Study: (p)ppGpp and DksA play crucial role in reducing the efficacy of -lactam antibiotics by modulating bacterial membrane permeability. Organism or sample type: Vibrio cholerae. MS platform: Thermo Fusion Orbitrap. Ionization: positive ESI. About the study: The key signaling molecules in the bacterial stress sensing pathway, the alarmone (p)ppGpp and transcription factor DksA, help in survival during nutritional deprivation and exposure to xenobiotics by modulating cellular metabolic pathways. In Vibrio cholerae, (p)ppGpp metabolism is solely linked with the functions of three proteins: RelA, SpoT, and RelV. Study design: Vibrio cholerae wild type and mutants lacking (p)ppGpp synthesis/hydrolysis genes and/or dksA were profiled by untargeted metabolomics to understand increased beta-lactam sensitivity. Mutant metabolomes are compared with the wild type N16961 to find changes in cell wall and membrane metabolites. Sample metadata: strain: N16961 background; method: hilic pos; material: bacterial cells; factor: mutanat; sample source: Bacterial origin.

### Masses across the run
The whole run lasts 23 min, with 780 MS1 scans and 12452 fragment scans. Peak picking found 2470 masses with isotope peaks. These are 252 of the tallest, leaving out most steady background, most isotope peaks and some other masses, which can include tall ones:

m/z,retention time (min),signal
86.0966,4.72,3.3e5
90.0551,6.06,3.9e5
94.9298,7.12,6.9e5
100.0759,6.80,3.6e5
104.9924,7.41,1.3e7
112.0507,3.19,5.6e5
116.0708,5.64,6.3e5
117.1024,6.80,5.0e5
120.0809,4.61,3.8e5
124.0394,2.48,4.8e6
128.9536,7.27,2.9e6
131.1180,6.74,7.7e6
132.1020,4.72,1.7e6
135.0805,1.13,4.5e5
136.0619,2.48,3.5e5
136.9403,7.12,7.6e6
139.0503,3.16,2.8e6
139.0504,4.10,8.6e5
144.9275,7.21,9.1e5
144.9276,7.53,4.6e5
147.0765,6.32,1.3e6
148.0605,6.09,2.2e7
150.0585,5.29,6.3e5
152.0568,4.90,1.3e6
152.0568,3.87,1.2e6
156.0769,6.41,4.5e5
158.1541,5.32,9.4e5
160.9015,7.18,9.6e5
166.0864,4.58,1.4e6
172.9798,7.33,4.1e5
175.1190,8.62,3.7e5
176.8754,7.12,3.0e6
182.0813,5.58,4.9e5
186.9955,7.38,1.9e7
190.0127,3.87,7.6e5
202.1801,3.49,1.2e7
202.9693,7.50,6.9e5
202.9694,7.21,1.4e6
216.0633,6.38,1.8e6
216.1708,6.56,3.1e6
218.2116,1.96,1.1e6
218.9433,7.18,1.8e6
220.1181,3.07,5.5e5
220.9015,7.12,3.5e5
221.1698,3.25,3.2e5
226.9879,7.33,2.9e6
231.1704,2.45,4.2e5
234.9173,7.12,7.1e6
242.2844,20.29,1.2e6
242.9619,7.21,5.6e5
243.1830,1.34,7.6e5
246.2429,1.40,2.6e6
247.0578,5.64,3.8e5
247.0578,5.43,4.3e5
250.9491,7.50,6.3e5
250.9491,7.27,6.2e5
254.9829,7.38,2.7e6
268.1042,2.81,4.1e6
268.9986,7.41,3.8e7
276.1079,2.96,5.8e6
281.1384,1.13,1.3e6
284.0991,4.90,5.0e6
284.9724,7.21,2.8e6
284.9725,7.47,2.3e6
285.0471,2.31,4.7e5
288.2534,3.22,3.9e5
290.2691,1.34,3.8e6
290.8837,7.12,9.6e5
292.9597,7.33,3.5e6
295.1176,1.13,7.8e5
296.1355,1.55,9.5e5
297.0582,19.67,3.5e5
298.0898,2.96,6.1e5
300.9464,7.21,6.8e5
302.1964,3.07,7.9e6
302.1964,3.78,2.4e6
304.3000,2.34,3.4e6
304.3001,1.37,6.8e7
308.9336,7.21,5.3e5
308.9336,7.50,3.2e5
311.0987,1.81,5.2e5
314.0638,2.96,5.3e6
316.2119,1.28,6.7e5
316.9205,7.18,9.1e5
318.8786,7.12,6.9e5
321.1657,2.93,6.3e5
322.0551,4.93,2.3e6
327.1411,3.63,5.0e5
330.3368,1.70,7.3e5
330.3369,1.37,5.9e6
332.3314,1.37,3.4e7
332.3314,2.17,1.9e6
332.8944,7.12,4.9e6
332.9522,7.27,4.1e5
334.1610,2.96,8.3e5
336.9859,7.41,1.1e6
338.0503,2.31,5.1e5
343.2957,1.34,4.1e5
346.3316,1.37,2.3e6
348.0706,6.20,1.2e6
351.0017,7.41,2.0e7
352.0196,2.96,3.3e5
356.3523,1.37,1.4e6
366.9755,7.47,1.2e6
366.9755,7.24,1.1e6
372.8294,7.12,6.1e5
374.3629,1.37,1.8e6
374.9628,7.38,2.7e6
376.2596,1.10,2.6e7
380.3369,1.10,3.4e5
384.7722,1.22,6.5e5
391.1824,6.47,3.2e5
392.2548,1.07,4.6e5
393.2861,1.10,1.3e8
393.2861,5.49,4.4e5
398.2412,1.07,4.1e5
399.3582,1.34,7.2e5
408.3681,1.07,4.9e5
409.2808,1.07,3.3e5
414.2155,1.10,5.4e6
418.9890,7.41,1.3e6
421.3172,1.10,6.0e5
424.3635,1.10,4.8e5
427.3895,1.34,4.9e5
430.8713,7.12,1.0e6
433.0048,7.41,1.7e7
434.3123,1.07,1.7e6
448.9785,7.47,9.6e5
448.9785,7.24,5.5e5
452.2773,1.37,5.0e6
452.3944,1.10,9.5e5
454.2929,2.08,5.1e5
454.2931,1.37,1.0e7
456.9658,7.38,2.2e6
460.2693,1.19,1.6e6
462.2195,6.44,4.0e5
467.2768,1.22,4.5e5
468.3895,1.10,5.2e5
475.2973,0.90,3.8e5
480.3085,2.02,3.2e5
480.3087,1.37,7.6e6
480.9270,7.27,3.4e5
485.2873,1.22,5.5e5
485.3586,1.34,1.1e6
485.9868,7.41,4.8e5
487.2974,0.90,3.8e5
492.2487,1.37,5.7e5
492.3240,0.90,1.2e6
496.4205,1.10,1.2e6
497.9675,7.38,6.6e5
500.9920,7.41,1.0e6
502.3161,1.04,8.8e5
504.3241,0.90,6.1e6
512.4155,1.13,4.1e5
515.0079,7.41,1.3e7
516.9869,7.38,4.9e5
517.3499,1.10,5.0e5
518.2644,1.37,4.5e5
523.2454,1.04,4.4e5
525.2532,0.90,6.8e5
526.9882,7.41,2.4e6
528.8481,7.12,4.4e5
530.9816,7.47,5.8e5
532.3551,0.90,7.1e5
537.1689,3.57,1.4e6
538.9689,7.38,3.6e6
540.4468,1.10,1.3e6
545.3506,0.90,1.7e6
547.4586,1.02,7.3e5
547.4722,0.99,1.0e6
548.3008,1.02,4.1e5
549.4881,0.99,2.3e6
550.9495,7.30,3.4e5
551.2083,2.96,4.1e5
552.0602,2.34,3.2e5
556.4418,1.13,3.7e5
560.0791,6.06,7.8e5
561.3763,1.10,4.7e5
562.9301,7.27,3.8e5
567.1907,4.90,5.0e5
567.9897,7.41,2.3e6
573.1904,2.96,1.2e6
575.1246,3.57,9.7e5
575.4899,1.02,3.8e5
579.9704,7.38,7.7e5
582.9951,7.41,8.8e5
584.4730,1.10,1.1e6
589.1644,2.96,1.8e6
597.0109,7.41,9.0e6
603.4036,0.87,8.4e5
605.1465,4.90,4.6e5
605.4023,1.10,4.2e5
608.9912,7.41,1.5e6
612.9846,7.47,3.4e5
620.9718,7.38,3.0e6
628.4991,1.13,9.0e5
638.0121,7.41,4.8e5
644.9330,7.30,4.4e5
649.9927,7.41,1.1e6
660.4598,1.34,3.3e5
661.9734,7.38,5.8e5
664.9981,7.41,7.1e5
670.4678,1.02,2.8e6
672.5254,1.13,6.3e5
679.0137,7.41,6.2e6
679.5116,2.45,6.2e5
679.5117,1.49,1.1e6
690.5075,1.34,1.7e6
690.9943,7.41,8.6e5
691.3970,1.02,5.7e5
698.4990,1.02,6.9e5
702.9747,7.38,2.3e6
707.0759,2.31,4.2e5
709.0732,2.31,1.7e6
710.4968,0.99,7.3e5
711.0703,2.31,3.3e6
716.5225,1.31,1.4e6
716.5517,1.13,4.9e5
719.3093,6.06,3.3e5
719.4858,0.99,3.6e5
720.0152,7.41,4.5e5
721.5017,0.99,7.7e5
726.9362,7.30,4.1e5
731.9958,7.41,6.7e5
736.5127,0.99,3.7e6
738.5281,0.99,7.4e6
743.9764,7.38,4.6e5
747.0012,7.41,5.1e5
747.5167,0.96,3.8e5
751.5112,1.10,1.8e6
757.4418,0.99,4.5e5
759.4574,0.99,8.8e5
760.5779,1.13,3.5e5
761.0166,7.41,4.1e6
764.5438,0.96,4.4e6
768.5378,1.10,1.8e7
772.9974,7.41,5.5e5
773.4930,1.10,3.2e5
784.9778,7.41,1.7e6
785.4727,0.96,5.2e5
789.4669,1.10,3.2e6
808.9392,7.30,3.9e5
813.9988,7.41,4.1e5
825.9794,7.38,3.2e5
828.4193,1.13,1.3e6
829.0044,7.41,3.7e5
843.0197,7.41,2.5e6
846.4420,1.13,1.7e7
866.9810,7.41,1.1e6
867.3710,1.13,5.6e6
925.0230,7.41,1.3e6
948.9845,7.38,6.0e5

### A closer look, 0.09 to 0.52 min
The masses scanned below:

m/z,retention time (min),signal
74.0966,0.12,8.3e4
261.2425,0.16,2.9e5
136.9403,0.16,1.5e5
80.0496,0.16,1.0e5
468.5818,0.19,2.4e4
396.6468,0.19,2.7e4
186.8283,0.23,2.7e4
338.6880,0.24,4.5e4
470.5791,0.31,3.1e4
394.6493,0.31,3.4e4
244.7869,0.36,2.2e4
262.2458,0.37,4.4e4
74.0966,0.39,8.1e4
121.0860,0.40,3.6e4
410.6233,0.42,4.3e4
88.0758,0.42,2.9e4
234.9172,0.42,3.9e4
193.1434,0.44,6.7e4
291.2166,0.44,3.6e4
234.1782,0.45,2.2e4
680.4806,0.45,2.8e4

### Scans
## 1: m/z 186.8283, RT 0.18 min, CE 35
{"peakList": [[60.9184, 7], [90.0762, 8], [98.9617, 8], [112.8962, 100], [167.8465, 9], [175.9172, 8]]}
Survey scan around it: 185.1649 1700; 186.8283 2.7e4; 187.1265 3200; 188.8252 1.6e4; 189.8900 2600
Reads as inorganic or metal-containing ion. (p = 0.65)

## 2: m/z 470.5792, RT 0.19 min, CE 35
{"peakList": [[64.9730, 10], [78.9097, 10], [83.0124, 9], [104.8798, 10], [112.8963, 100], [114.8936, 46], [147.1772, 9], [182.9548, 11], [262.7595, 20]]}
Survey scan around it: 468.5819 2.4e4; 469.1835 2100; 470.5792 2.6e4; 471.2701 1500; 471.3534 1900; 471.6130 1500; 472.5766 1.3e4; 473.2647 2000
Reads as inorganic or metal-containing ion. (p = 0.80)

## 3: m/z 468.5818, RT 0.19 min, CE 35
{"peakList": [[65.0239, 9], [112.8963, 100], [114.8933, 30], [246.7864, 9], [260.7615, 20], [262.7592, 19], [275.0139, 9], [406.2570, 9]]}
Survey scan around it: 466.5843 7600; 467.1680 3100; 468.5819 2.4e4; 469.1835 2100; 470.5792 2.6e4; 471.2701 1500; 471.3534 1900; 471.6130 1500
Reads as inorganic or metal-containing ion. (p = 0.80)

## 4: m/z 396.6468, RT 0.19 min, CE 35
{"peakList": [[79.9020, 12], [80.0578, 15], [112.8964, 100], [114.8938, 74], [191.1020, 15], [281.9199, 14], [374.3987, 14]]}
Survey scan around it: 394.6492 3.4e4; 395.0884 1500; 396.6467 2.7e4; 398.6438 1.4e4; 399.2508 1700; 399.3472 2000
Reads as inorganic or metal-containing ion. This scan alone may not settle the call. (p = 0.78)

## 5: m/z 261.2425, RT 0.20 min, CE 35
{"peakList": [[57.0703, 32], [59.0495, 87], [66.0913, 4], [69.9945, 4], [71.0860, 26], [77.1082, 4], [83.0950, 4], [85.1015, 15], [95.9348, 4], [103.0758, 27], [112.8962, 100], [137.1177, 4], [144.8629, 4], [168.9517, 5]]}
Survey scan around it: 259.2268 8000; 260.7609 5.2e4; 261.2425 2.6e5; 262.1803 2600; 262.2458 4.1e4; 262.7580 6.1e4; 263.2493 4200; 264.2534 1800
C15H33O3+; most likely C15H32O3 as [M+H]+. No structure assigned. (p = 0.95). Likely class: Organooxygen compounds.
Candidates for C15H32O3 [M+H]+, with the chance of each: 1-[2-(2-methoxyethoxy)ethoxy]decane, CCCCCCCCCCOCCOCCOC (45%); something else (55%)
Assigned peaks: 57.0703: C4H9+; 59.0495: C3H7O+; 71.0860: C5H11+; 85.1015: C6H13+; 103.0758: C5H11O2+

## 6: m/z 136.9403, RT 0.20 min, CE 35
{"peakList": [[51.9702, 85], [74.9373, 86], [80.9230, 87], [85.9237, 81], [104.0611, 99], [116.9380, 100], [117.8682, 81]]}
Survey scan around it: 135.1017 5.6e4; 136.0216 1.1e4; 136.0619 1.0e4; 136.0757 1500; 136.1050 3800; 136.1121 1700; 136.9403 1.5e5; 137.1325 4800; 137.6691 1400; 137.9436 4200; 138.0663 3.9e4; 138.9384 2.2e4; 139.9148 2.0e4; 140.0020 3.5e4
Reads as inorganic or metal-containing ion. (p = 0.65)

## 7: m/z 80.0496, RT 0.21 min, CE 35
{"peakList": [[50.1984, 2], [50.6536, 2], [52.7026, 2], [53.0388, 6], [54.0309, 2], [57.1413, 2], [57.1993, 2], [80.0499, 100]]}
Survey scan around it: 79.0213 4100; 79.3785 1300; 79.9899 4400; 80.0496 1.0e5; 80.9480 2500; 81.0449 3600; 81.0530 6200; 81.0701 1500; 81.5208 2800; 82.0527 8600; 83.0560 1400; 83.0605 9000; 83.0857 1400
The ion is C5H6N+. This scan alone may not settle the call.

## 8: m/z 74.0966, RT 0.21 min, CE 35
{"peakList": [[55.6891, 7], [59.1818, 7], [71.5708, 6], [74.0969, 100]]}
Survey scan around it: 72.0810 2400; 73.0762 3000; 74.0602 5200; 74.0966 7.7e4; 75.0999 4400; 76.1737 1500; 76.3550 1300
Ion formula probably C4H12N+. Possibly formed in the source.

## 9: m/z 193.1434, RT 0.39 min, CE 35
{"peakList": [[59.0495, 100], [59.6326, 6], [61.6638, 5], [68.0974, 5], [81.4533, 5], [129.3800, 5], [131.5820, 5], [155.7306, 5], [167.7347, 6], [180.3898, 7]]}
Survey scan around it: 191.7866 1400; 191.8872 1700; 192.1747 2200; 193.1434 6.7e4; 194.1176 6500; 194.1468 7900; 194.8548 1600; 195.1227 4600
C9H21O4+; most likely C9H20O4 as [M+H]+. No structure assigned. (p = 0.90). Likely class: Organooxygen compounds. This scan alone may not settle the call.
Candidates for C9H20O4 [M+H]+, with the chance of each: 2-[2-(2-hydroxypropoxy)propoxy]propan-1-ol, CC(O)COC(C)COC(C)CO (13%); 3-[3-(3-hydroxypropoxy)propoxy]propan-1-ol, OCCCOCCCOCCCO (6%); something else (81%)
Assigned peaks: 59.0495: C3H7O+

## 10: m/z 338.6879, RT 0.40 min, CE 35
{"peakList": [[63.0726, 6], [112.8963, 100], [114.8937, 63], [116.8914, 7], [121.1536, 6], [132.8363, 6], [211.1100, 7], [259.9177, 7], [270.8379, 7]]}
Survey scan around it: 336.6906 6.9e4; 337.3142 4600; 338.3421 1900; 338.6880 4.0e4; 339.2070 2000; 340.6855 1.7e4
Reads as inorganic or metal-containing ion. This scan alone may not settle the call. (p = 0.78)

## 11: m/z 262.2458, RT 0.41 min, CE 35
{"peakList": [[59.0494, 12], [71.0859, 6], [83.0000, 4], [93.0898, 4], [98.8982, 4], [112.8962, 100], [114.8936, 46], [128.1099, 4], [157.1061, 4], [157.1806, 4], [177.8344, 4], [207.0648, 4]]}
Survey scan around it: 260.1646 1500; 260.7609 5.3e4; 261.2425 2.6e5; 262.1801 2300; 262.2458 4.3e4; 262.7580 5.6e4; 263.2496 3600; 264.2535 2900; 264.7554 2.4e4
The ion is C15H33O3+. The selected precursor is its M+1 isotope peak. The spectrum may be mixed.

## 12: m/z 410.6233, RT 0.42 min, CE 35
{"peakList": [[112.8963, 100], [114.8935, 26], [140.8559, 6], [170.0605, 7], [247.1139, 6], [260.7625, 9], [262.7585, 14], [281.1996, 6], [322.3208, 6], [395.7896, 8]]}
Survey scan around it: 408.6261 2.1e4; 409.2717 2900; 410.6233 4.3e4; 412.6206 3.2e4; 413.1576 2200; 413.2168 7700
Reads as inorganic or metal-containing ion. This scan alone may not settle the call. (p = 0.78)

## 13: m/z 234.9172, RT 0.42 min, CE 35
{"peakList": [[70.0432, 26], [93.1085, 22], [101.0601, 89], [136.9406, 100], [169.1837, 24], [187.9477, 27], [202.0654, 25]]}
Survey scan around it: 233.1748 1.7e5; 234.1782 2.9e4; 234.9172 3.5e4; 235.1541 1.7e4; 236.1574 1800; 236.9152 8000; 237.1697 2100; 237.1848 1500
Precursor loses H3PO4 to 136.9406. The spectrum may be mixed.

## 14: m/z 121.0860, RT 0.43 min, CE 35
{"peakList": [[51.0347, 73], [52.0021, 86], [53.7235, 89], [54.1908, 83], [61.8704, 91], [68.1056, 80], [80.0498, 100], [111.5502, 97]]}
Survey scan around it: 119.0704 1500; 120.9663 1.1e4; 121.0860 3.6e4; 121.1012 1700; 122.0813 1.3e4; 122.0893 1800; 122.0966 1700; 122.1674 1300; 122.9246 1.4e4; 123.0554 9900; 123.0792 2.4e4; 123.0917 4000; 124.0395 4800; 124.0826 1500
Ion formula probably C5H13O3+. Some main peaks are unassigned, so the spectrum may be mixed.

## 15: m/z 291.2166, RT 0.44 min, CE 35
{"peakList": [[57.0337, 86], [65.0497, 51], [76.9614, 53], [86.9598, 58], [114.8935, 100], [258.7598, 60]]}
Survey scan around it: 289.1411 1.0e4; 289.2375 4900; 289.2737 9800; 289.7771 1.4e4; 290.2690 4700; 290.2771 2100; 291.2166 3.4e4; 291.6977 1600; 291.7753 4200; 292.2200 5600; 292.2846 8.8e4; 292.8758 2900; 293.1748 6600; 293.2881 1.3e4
Ion formula probably C15H31O5+. This scan alone may not settle the call. Some main peaks are unassigned, so the spectrum may be mixed.

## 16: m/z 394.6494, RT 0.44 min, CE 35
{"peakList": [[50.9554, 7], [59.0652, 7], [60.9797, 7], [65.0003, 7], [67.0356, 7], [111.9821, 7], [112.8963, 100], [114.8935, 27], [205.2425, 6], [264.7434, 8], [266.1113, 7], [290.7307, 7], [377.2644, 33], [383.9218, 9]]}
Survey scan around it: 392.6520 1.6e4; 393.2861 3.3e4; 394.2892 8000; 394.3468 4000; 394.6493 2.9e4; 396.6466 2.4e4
Reads as inorganic or metal-containing ion. This scan alone may not settle the call. (p = 0.78)

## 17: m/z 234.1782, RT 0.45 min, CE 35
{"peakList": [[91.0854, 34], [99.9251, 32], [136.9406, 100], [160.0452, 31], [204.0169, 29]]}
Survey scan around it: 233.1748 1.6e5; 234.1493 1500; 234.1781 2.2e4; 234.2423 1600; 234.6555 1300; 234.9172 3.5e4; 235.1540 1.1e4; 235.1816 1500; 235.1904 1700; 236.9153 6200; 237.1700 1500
Ion formula probably C12H25O4+. The selected precursor is its M+1 isotope peak. The spectrum may be mixed.

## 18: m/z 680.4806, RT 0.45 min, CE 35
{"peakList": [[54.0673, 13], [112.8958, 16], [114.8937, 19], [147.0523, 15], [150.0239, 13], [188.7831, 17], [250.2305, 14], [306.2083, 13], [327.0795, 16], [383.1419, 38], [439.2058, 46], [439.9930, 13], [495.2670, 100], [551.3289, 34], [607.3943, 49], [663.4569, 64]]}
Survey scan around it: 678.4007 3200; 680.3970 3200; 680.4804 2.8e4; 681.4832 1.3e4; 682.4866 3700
C42H67NO4P+; most likely C42H63O4P as [M+NH4]+. No structure assigned. (p = 0.83).
Assigned peaks: 327.0795: C18H16O4P+; 383.1419: C22H24O4P+; 439.2058: C26H32O4P+; 495.2670: C30H40O4P+; 607.3943: C38H56O4P+ (loss of C4H11N); 663.4569: C42H64O4P+ (loss of NH3)

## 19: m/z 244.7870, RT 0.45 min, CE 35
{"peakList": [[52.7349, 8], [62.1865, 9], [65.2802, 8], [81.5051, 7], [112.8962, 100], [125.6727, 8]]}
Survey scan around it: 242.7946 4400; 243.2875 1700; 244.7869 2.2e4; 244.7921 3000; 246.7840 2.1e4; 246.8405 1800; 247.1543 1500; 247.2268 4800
Reads as inorganic or metal-containing ion. This scan alone may not settle the call. (p = 0.78)

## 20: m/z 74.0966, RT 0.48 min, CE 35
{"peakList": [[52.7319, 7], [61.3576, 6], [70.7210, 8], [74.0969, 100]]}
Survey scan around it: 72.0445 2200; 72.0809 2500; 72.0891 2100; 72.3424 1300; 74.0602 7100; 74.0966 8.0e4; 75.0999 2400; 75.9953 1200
Ion formula probably C4H12N+. Possibly formed in the source.

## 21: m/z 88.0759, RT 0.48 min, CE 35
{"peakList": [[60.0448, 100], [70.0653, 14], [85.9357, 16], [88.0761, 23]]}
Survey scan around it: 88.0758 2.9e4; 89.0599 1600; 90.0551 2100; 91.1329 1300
C4H10NO+; most likely C4H9NO as [M+H]+. No structure assigned. (p = 0.87).
Assigned peaks: 60.0448: C2H6NO+ (loss of C2H4); 70.0653: C4H8N+ (loss of H2O); 88.0761: C4H10NO+ (precursor)

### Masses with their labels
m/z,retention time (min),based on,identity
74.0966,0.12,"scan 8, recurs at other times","tentatively C4H12N+ (perhaps background, or a peak's tail)"
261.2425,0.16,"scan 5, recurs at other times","probably C15H32O3 [M+H]+ (perhaps background, or a peak's tail)"
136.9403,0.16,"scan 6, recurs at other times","probably an inorganic or metal-containing ion (perhaps background, or a peak's tail)"
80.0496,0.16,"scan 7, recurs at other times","probably C5H6N+ (perhaps background, or a peak's tail)"
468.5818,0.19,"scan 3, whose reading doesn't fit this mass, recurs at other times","not assigned (perhaps background, or a peak's tail)"
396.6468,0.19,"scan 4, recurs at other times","probably an inorganic or metal-containing ion (perhaps background, or a peak's tail)"
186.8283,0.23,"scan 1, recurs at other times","probably an inorganic or metal-containing ion (perhaps background, or a peak's tail)"
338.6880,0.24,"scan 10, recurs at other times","probably an inorganic or metal-containing ion (perhaps background, or a peak's tail)"
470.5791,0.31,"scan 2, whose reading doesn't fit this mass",not assigned
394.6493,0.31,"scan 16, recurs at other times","probably an inorganic or metal-containing ion (perhaps background, or a peak's tail)"
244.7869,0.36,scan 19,probably an inorganic or metal-containing ion
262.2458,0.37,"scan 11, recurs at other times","perhaps an isotope peak of C15H33O3+ (perhaps background, or a peak's tail)"
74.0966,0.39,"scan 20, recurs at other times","tentatively C4H12N+ (perhaps background, or a peak's tail)"
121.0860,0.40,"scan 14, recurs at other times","tentatively C5H13O3+ (the spectrum may be mixed) (perhaps background, or a peak's tail)"
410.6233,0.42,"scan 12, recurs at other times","probably an inorganic or metal-containing ion (perhaps background, or a peak's tail)"
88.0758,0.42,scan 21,probably C4H9NO [M+H]+
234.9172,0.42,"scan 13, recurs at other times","not assigned (perhaps background, or a peak's tail)"
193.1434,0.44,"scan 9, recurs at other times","probably C9H20O4 [M+H]+ (perhaps background, or a peak's tail)"
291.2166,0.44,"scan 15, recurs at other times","tentatively C15H31O5+ (the spectrum may be mixed) (perhaps background, or a peak's tail)"
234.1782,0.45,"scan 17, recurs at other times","perhaps an isotope peak of C12H25O4+ (perhaps background, or a peak's tail)"
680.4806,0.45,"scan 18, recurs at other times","probably C42H63O4P [M+NH4]+ (perhaps background, or a peak's tail)"